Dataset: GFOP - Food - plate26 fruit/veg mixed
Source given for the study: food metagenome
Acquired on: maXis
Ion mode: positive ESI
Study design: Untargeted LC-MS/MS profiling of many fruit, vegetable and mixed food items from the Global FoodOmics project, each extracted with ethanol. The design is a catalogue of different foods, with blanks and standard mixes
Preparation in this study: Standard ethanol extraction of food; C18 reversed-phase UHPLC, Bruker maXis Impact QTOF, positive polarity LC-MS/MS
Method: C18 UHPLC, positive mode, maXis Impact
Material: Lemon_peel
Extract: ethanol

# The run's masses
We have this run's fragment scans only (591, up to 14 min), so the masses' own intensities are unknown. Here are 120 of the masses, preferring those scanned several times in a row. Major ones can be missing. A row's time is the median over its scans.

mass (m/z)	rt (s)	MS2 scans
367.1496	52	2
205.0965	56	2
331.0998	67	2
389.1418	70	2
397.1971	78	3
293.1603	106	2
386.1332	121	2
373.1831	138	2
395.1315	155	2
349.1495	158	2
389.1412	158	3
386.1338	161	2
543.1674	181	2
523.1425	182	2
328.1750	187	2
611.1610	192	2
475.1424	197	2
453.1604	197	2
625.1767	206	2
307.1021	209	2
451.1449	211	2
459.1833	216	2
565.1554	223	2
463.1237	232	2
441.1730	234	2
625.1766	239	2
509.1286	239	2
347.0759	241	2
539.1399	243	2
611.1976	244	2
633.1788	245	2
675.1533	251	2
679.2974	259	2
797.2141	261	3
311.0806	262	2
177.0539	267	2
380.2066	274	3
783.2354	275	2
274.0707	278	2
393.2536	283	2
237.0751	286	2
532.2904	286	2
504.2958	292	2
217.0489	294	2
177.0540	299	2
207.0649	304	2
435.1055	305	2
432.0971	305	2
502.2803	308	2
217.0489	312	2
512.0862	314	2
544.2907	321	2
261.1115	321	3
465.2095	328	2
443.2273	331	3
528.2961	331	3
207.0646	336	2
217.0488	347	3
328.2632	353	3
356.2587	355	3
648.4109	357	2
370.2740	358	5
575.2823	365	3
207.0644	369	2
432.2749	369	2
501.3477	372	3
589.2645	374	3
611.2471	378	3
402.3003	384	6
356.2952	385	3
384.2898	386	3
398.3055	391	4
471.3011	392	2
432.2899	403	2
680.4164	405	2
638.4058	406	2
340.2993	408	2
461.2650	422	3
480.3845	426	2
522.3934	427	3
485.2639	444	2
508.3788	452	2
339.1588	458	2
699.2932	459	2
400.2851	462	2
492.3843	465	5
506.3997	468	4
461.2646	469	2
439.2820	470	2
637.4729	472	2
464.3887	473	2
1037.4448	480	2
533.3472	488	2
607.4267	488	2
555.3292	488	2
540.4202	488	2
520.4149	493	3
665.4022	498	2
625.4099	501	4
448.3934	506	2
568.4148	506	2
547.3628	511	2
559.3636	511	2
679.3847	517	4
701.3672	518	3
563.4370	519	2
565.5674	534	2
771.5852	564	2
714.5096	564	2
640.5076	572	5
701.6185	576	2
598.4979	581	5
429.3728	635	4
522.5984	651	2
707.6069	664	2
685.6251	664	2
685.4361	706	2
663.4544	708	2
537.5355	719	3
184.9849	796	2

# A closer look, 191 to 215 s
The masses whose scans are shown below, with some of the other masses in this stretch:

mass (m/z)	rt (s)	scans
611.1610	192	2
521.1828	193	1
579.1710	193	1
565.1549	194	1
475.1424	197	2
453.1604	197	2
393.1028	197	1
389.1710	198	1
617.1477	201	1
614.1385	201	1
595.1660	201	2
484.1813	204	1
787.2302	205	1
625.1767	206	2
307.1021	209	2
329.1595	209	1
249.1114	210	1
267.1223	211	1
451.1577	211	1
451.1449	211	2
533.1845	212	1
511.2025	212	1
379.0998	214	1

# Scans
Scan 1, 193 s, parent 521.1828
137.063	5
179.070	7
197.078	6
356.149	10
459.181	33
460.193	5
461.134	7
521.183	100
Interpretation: C20H34NaO14+; most likely C20H34O14 as [M+Na]+. No structure assigned. A better scan would help confirm this.
Fragment ions:
  m/z 179.070 C10H11O3+
  m/z 197.078 C8H14NaO4+
  m/z 459.181 C19H32NaO11+ (loss of CH2O3)
  m/z 521.183 C20H34NaO14+ precursor
Ranked candidates for C20H34O14 [M+Na]+:
  CC(C)OC1OC(COC(=O)CC(C)(O)CC(=O)O)C(O)C(OC2OCC(O)C(O)C2O)C1O (in silico) (5%)
  CC(C)OC1OC(COC(=O)CC(C)(O)CC(=O)O)C(O)C(O)C1OC1OCC(O)(CO)C1O (in silico) (5%)
  other (90%)

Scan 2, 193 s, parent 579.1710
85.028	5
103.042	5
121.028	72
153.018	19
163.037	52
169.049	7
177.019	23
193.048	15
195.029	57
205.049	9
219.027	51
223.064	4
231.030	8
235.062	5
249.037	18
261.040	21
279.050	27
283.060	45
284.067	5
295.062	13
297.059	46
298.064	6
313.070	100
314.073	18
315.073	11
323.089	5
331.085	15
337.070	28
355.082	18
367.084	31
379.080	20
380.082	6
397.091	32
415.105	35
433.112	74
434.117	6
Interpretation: Vitexin-2''-O-rhamnoside, CC1OC(OC2C(c3c(O)cc(O)c4c(=O)cc(-c5ccc(O)cc5)oc34)OC(CO)C(O)C2O)C(O)C(O)C1O or a close isomer (C27H30O14, [M+H]+).
Fragment ions:
  m/z 85.028 C4H5O2+
  m/z 121.028 C7H5O2+
  m/z 153.018 C7H5O4+
  m/z 163.037 C9H7O3+
  m/z 169.049 C8H9O4+
  m/z 177.019 C9H5O4+
  m/z 193.048 C10H9O4+
  m/z 195.029 C9H7O5+
  m/z 205.049 C11H9O4+
  m/z 219.027 C11H7O5+
  m/z 249.037 C12H9O6+
  m/z 261.040 C13H9O6+
  m/z 279.050 C13H11O7+
  m/z 283.060 C16H11O5+
  m/z 297.059 C13H13O8+
  m/z 313.070 C17H13O6+
  m/z 323.089 C19H15O5+
  m/z 331.085 C10H19O12+
  m/z 337.070 C19H13O6+
  m/z 355.082 C19H15O7+
  m/z 367.084 C13H19O12+
  m/z 397.091 C21H17O8+ (loss of C6H14O6)
  m/z 415.105 C14H23O14+ (loss of C13H8)
  m/z 433.112 C21H21O10+ (loss of C6H10O4)
Ranked candidates for C27H30O14 [M+H]+:
  Vitexin-2''-O-rhamnoside, CC1OC(OC2C(c3c(O)cc(O)c4c(=O)cc(-c5ccc(O)cc5)oc34)OC(CO)C(O)C2O)C(O)C(O)C1O (48%)
  isovitexin 2''-O-rhamnoside, CC1OC(OC2C(c3c(O)cc4oc(-c5ccc(O)cc5)cc(=O)c4c3O)OC(CO)C(O)C2O)C(O)C(O)C1O (3%)
  other (49%)

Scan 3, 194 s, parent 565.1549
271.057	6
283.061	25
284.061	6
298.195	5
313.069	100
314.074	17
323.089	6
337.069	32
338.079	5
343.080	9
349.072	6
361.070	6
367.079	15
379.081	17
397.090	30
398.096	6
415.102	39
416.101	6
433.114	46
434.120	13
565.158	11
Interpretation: C26H29O14+; most likely C26H28O14 as [M+H]+. No structure assigned.
Fragment ions:
  m/z 271.057 C15H11O5+
  m/z 283.061 C16H11O5+
  m/z 313.069 C17H13O6+
  m/z 323.089 C19H15O5+
  m/z 337.069 C19H13O6+
  m/z 343.080 C18H15O7+
  m/z 367.079 C20H15O7+ (loss of C6H14O7)
  m/z 397.090 C21H17O8+ (loss of C5H12O6)
  m/z 415.102 C21H19O9+ (loss of C5H10O5)
  m/z 433.114 C21H21O10+ (loss of C5H8O4)
  m/z 565.158 C26H29O14+ precursor
Ranked candidates for C26H28O14 [M+H]+:
  O=c1cc(-c2ccc(O)cc2)oc2c(C3OC(CO)C(O)C(O)C3OC3OCC(O)C(O)C3O)c(O)cc(O)c12 (17%)
  Isovitexin 2''-O-arabinoside, O=c1cc(-c2ccc(O)cc2)oc2cc(O)c(C3OC(CO)C(O)C(O)C3OC3OCC(O)C(O)C3O)c(O)c12 (13%)
  other (70%)

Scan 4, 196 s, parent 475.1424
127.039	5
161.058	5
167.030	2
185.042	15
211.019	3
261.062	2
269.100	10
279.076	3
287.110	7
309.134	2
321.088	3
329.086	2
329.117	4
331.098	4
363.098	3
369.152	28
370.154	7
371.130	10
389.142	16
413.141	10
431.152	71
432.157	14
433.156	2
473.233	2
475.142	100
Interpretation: C18H28NaO13+; most likely C18H28O13 as [M+Na]+. No structure assigned.
Fragment ions:
  m/z 127.039 C6H7O3+
  m/z 161.058 C10H9O2+
  m/z 185.042 C6H10NaO5+
  m/z 211.019 C7H8NaO6+
  m/z 329.117 C13H22NaO8+ (loss of C5H6O5)
  m/z 331.098 C12H20NaO9+ (loss of C6H8O4)
  m/z 369.152 C16H26NaO8+ (loss of C2H2O5)
  m/z 413.141 C17H26NaO10+ (loss of CH2O3)
  m/z 431.152 C17H28NaO11+ (loss of CO2)
  m/z 475.142 C18H28NaO13+ precursor

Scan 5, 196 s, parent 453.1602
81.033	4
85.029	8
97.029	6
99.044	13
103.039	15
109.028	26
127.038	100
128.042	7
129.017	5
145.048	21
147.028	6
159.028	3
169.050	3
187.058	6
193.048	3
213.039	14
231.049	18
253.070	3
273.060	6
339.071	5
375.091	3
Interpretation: Comes out with scan 4, and the two masses fit one molecule, C18H28O13, as [M+Na]+ there and [M+H]+ here. The ion is then C18H29O13+.
Fragment ions:
  m/z 81.033 C5H5O+
  m/z 85.029 C4H5O2+
  m/z 97.029 C5H5O2+
  m/z 99.044 C5H7O2+
  m/z 103.039 C4H7O3+
  m/z 109.028 C6H5O2+
  m/z 127.038 C6H7O3+
  m/z 129.017 C5H5O4+
  m/z 145.048 C6H9O4+
  m/z 147.028 C5H7O5+
  m/z 187.058 C8H11O5+
  m/z 213.039 C9H9O6+
  m/z 231.049 C9H11O7+
  m/z 273.060 C11H13O8+ (loss of C7H16O5)
  m/z 339.071 C15H15O9+

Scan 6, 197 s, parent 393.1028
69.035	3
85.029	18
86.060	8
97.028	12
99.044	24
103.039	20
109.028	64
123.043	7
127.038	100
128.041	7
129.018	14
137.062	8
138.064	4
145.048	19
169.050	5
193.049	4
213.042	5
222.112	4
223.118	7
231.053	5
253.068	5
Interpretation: The ion is C15H21O12+.
Fragment ions:
  m/z 85.029 C4H5O2+
  m/z 97.028 C5H5O2+
  m/z 99.044 C5H7O2+
  m/z 103.039 C4H7O3+
  m/z 109.028 C6H5O2+
  m/z 123.043 C7H7O2+
  m/z 127.038 C6H7O3+
  m/z 129.018 C5H5O4+
  m/z 145.048 C6H9O4+
  m/z 169.050 C8H9O4+
  m/z 253.068 C12H13O6+ (loss of C3H8O6)

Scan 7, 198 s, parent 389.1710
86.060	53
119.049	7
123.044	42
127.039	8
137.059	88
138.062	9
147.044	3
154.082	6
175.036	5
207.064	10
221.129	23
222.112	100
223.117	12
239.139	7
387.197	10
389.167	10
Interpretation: Best ion formula, uncertain: C20H25N2O6+.
Fragment ions:
  m/z 86.060 C4H8NO+
  m/z 119.049 C8H7O+
  m/z 123.044 C7H7O2+
  m/z 127.039 C6H7O3+
  m/z 137.059 C8H9O2+
  m/z 207.064 C11H11O4+ (loss of C9H14N2O2)
  m/z 221.129 C12H17N2O2+ (loss of C8H8O4)
  m/z 222.112 C12H16NO3+ (loss of C8H9NO3)
  m/z 239.139 C12H19N2O3+ (loss of C8H6O3)
  m/z 389.167 C20H25N2O6+ precursor
Ranked candidates for C20H24N2O6 [M+H]+:
  O=C(Cc1ccc(O)c(O)c1)NCCCCNC(=O)Cc1ccc(O)c(O)c1 (6%)
  O=C(CCCNC(=O)Cc1ccc(O)c(O)c1)NCCc1ccc(O)c(O)c1 (in silico) (5%)
  other (89%)

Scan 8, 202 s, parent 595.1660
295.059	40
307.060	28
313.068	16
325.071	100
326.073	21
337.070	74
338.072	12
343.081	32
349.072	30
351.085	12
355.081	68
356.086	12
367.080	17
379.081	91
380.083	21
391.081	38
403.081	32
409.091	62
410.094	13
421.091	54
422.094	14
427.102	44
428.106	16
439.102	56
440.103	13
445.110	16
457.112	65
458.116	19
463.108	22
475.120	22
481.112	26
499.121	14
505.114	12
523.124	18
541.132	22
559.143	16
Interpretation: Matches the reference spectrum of Vicenin 2. Formula C27H30O15, ion [M+H]+, structure O=c1cc(-c2ccc(O)cc2)oc2c(C3OC(CO)C(O)C(O)C3O)c(O)c(C3OC(CO)C(O)C(O)C3O)c(O)c12. Could also be 5,7-dihydroxy-3-(4-hydroxyphenyl)-6,8-bis[3,4,5-trihydroxy-6-(hydroxymethyl)oxan-2-yl]chromen-4-one (O=c1c(-c2ccc(O)cc2)coc2c(C3OC(CO)C(O)C(O)C3O)c(O)c(C3OC(CO)C(O)C(O)C3O)c(O)c12). Compound class: Phenylpropanoids and polyketides / Flavonoids.
Fragment ions:
  m/z 295.059 C17H11O5+
  m/z 307.060 C18H11O5+
  m/z 313.068 C17H13O6+
  m/z 325.071 C18H13O6+
  m/z 337.070 C19H13O6+
  m/z 349.072 C13H17O11+
  m/z 355.081 C19H15O7+
  m/z 367.080 C20H15O7+
  m/z 427.102 C22H19O9+ (loss of C5H12O6)
  m/z 457.112 C23H21O10+ (loss of C4H10O5)
  m/z 463.108 C18H23O14+ (loss of C9H8O)
  m/z 475.120 C23H23O11+ (loss of C4H8O4)
  m/z 481.112 C25H21O10+
  m/z 499.121 C25H23O11+
  m/z 523.124 C27H23O11+
  m/z 541.132 C27H25O12+ (loss of 3 H2O)
  m/z 559.143 C27H27O13+ (loss of 2 H2O)

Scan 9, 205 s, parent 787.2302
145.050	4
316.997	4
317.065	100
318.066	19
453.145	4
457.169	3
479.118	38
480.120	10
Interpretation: The ion is C34H43O21+. Likely class: Flavonoids.
Fragment ions:
  m/z 145.050 C6H9O4+
  m/z 317.065 C16H13O7+
  m/z 479.118 C22H23O12+
Ranked candidates:
  COc1cc(-c2oc3cc(OC4OC(COC5OC(C)C(O)C(O)C5O)C(O)C(O)C4O)cc(O)c3c(=O)c2OC2OC(CO)C(O)C(O)C2O)ccc1O as [M+H]+ (12%)
  COc1cc(-c2oc3cc(OC4OC(CO)C(O)C(O)C4O)cc(O)c3c(=O)c2OC2OC(COC3OC(C)C(O)C(O)C3O)C(O)C(O)C2O)ccc1O as [M+H]+ (8%)
  COc1ccc(-c2oc3cc(OC4OC(CO)C(O)C(O)C4O)cc(O)c3c(=O)c2OC2OC(COC3OC(C)C(O)C(O)C3O)C(O)C(O)C2O)cc1O as [M+H]+ (7%)
  COc1cc(-c2[o+]c3cc(O)cc(OC4OC(CO)C(O)C(O)C4O)c3cc2OC2OC(COC3OC(C)C(O)C(O)C3O)C(O)C(O)C2O)cc(O)c1O as [M]+ (7%)
  other (66%)

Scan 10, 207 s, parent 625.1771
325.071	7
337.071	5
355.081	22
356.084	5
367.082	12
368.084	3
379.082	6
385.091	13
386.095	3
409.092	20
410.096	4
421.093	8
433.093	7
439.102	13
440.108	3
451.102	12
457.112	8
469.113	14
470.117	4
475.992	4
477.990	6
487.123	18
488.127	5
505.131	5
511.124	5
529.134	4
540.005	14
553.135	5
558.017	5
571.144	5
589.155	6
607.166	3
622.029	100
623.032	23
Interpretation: The ion is C28H33O16+. Much of the strong signal is not assigned to this ion.

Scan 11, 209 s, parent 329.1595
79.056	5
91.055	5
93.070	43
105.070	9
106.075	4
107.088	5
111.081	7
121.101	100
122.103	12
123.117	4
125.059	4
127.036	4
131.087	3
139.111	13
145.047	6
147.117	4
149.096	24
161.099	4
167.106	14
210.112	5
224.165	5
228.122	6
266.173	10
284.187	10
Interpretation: The ion is C16H25O7+.
Fragment ions:
  m/z 91.055 C7H7+
  m/z 93.070 C7H9+
  m/z 105.070 C8H9+
  m/z 111.081 C7H11O+
  m/z 121.101 C9H13+
  m/z 123.117 C9H15+
  m/z 139.111 C9H15O+ (loss of C7H10O6)
  m/z 149.096 C10H13O+ (loss of C6H12O6)
  m/z 167.106 C10H15O2+ (loss of C6H10O5)

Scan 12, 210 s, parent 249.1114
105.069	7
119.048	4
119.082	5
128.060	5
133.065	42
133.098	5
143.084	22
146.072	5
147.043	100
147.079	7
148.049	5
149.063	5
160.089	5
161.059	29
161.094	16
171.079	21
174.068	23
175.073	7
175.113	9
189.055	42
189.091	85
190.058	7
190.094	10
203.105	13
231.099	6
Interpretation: The ion is C14H17O4+.
Fragment ions:
  m/z 105.069 C8H9+ (loss of C6H8O4)
  m/z 133.065 C9H9O+ (loss of C5H8O3)
  m/z 143.084 C11H11+ (loss of C3H6O4)
  m/z 147.043 C9H7O2+ (loss of C5H10O2)
  m/z 147.079 C10H11O+ (loss of C4H6O3)
  m/z 161.059 C10H9O2+ (loss of C4H8O2)
  m/z 161.094 C11H13O+ (loss of C3H4O3)
  m/z 171.079 C12H11O+ (loss of C2H6O3)
  m/z 189.055 C11H9O3+ (loss of C3H8O)
  m/z 189.091 C12H13O2+ (loss of C2H4O2)
  m/z 203.105 C13H15O2+ (loss of CH2O2)
  m/z 231.099 C14H15O3+ (loss of H2O)
Ranked candidates:
  3-(7-hydroxy-2,2-dimethylchromen-6-yl)propanoic acid, CC1(C)C=Cc2cc(CCC(=O)O)c(O)cc2O1 as [M+H]+ (11%)
  CC(C)(O)C1Cc2c(ccc(CCC(=O)O)c2O)O1 as [M+H-H2O]+ (3%)
  other (86%)

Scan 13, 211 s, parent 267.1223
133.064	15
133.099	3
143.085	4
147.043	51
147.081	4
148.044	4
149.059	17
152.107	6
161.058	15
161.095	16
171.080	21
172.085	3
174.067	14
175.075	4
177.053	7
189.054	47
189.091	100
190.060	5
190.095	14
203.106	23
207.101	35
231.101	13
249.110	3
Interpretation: The ion is C14H19O5+. Likely class: Coumarans.
Fragment ions:
  m/z 133.064 C9H9O+ (loss of C5H10O4)
  m/z 143.085 C11H11+ (loss of C3H8O5)
  m/z 147.043 C9H7O2+ (loss of C5H12O3)
  m/z 147.081 C10H11O+ (loss of C4H8O4)
  m/z 149.059 C9H9O2+ (loss of C5H10O3)
  m/z 161.058 C10H9O2+ (loss of C4H10O3)
  m/z 161.095 C11H13O+ (loss of C3H6O4)
  m/z 171.080 C12H11O+
  m/z 177.053 C10H9O3+ (loss of C4H10O2)
  m/z 189.054 C11H9O3+
  m/z 189.091 C12H13O2+ (loss of C2H6O3)
  m/z 203.106 C13H15O2+ (loss of CH2O2 + H2O)
  m/z 207.101 C12H15O3+ (loss of C2H4O2)
  m/z 231.101 C14H15O3+ (loss of 2 H2O)

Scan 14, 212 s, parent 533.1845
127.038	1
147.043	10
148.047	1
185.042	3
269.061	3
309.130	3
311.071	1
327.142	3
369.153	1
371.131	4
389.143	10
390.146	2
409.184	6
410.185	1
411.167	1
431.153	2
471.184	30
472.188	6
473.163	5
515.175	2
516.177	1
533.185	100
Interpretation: C21H34NaO14+; most likely C21H34O14 as [M+Na]+. No structure assigned.
Fragment ions:
  m/z 147.043 C9H7O2+
  m/z 185.042 C6H10NaO5+
  m/z 269.061 C10H14NaO7+
  m/z 371.131 C15H24NaO9+ (loss of C6H10O5)
  m/z 409.184 C19H30NaO8+ (loss of C2H4O6)
  m/z 411.167 C20H27O9+
  m/z 471.184 C20H32NaO11+ (loss of CH2O3)
  m/z 515.175 C21H32NaO13+ (loss of H2O)
  m/z 533.185 C21H34NaO14+ precursor

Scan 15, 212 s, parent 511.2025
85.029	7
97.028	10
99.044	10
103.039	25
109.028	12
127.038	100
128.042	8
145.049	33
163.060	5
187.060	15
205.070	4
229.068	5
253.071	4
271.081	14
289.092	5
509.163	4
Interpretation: Appears at about the same time as scan 14, and the two masses fit one molecule, C21H34O14, as [M+Na]+ there and [M+H]+ here. So this ion is probably C21H35O14+.
Fragment ions:
  m/z 85.029 C4H5O2+
  m/z 97.028 C5H5O2+
  m/z 99.044 C5H7O2+
  m/z 103.039 C4H7O3+
  m/z 109.028 C6H5O2+
  m/z 127.038 C6H7O3+
  m/z 145.049 C6H9O4+
  m/z 163.060 C6H11O5+
  m/z 187.060 C8H11O5+
  m/z 229.068 C10H13O6+
  m/z 271.081 C12H15O7+
  m/z 289.092 C12H17O8+

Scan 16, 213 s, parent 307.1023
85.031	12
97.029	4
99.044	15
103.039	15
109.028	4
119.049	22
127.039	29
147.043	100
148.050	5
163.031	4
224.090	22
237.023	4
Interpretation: The ion is C12H19O9+. A better scan would help confirm this.
Fragment ions:
  m/z 97.029 C5H5O2+
  m/z 99.044 C5H7O2+
  m/z 103.039 C4H7O3+
  m/z 109.028 C6H5O2+ (loss of C6H14O7)
  m/z 119.049 C8H7O+
  m/z 127.039 C6H7O3+ (loss of C6H12O6)
  m/z 147.043 C9H7O2+
  m/z 237.023 C7H9O9+ (loss of C5H10)

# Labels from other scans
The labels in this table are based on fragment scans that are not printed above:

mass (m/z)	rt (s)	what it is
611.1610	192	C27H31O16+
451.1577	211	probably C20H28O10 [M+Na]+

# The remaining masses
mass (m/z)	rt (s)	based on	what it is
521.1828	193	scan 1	probably C20H34O14 [M+Na]+
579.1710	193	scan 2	Vitexin-2''-O-rhamnoside or an isomer, C27H30O14 [M+H]+
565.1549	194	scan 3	probably C26H28O14 [M+H]+
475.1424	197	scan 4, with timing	probably [M+Na]+ of the molecule that gives 453.1604 (C18H28O13)
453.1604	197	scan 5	probably C18H28O13 [M+H]+
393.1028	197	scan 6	C15H21O12+
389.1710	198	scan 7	tentatively C20H25N2O6+
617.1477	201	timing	probably [M+Na]+ of the molecule that gives 595.1660 (putatively Vicenin 2 or an isomer)
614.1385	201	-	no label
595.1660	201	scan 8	putatively Vicenin 2 or an isomer, C27H30O15 [M+H]+
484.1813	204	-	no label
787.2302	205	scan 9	C34H43O21+
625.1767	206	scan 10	probably C28H33O16+ (the spectrum may be mixed)
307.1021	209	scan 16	probably C12H19O9+
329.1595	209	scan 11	C16H25O7+
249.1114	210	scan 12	C14H17O4+
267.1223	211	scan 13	C14H19O5+
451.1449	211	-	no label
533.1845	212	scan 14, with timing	probably [M+Na]+ of the molecule that gives 511.2025 (C21H34O14)
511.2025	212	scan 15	probably C21H34O14 [M+H]+
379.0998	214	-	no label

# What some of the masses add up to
- At 197 s, 2 masses probably come from one molecule, C18H28O13: 453.1604 [M+H]+ and 475.1424 [M+Na]+.
- At 201 s, 2 masses probably come from one molecule, putatively Vicenin 2 or an isomer (C27H30O15): 595.1660 [M+H]+ and 617.1477 [M+Na]+.
- At 212 s, 2 masses probably come from one molecule, C21H34O14: 511.2025 [M+H]+ and 533.1845 [M+Na]+.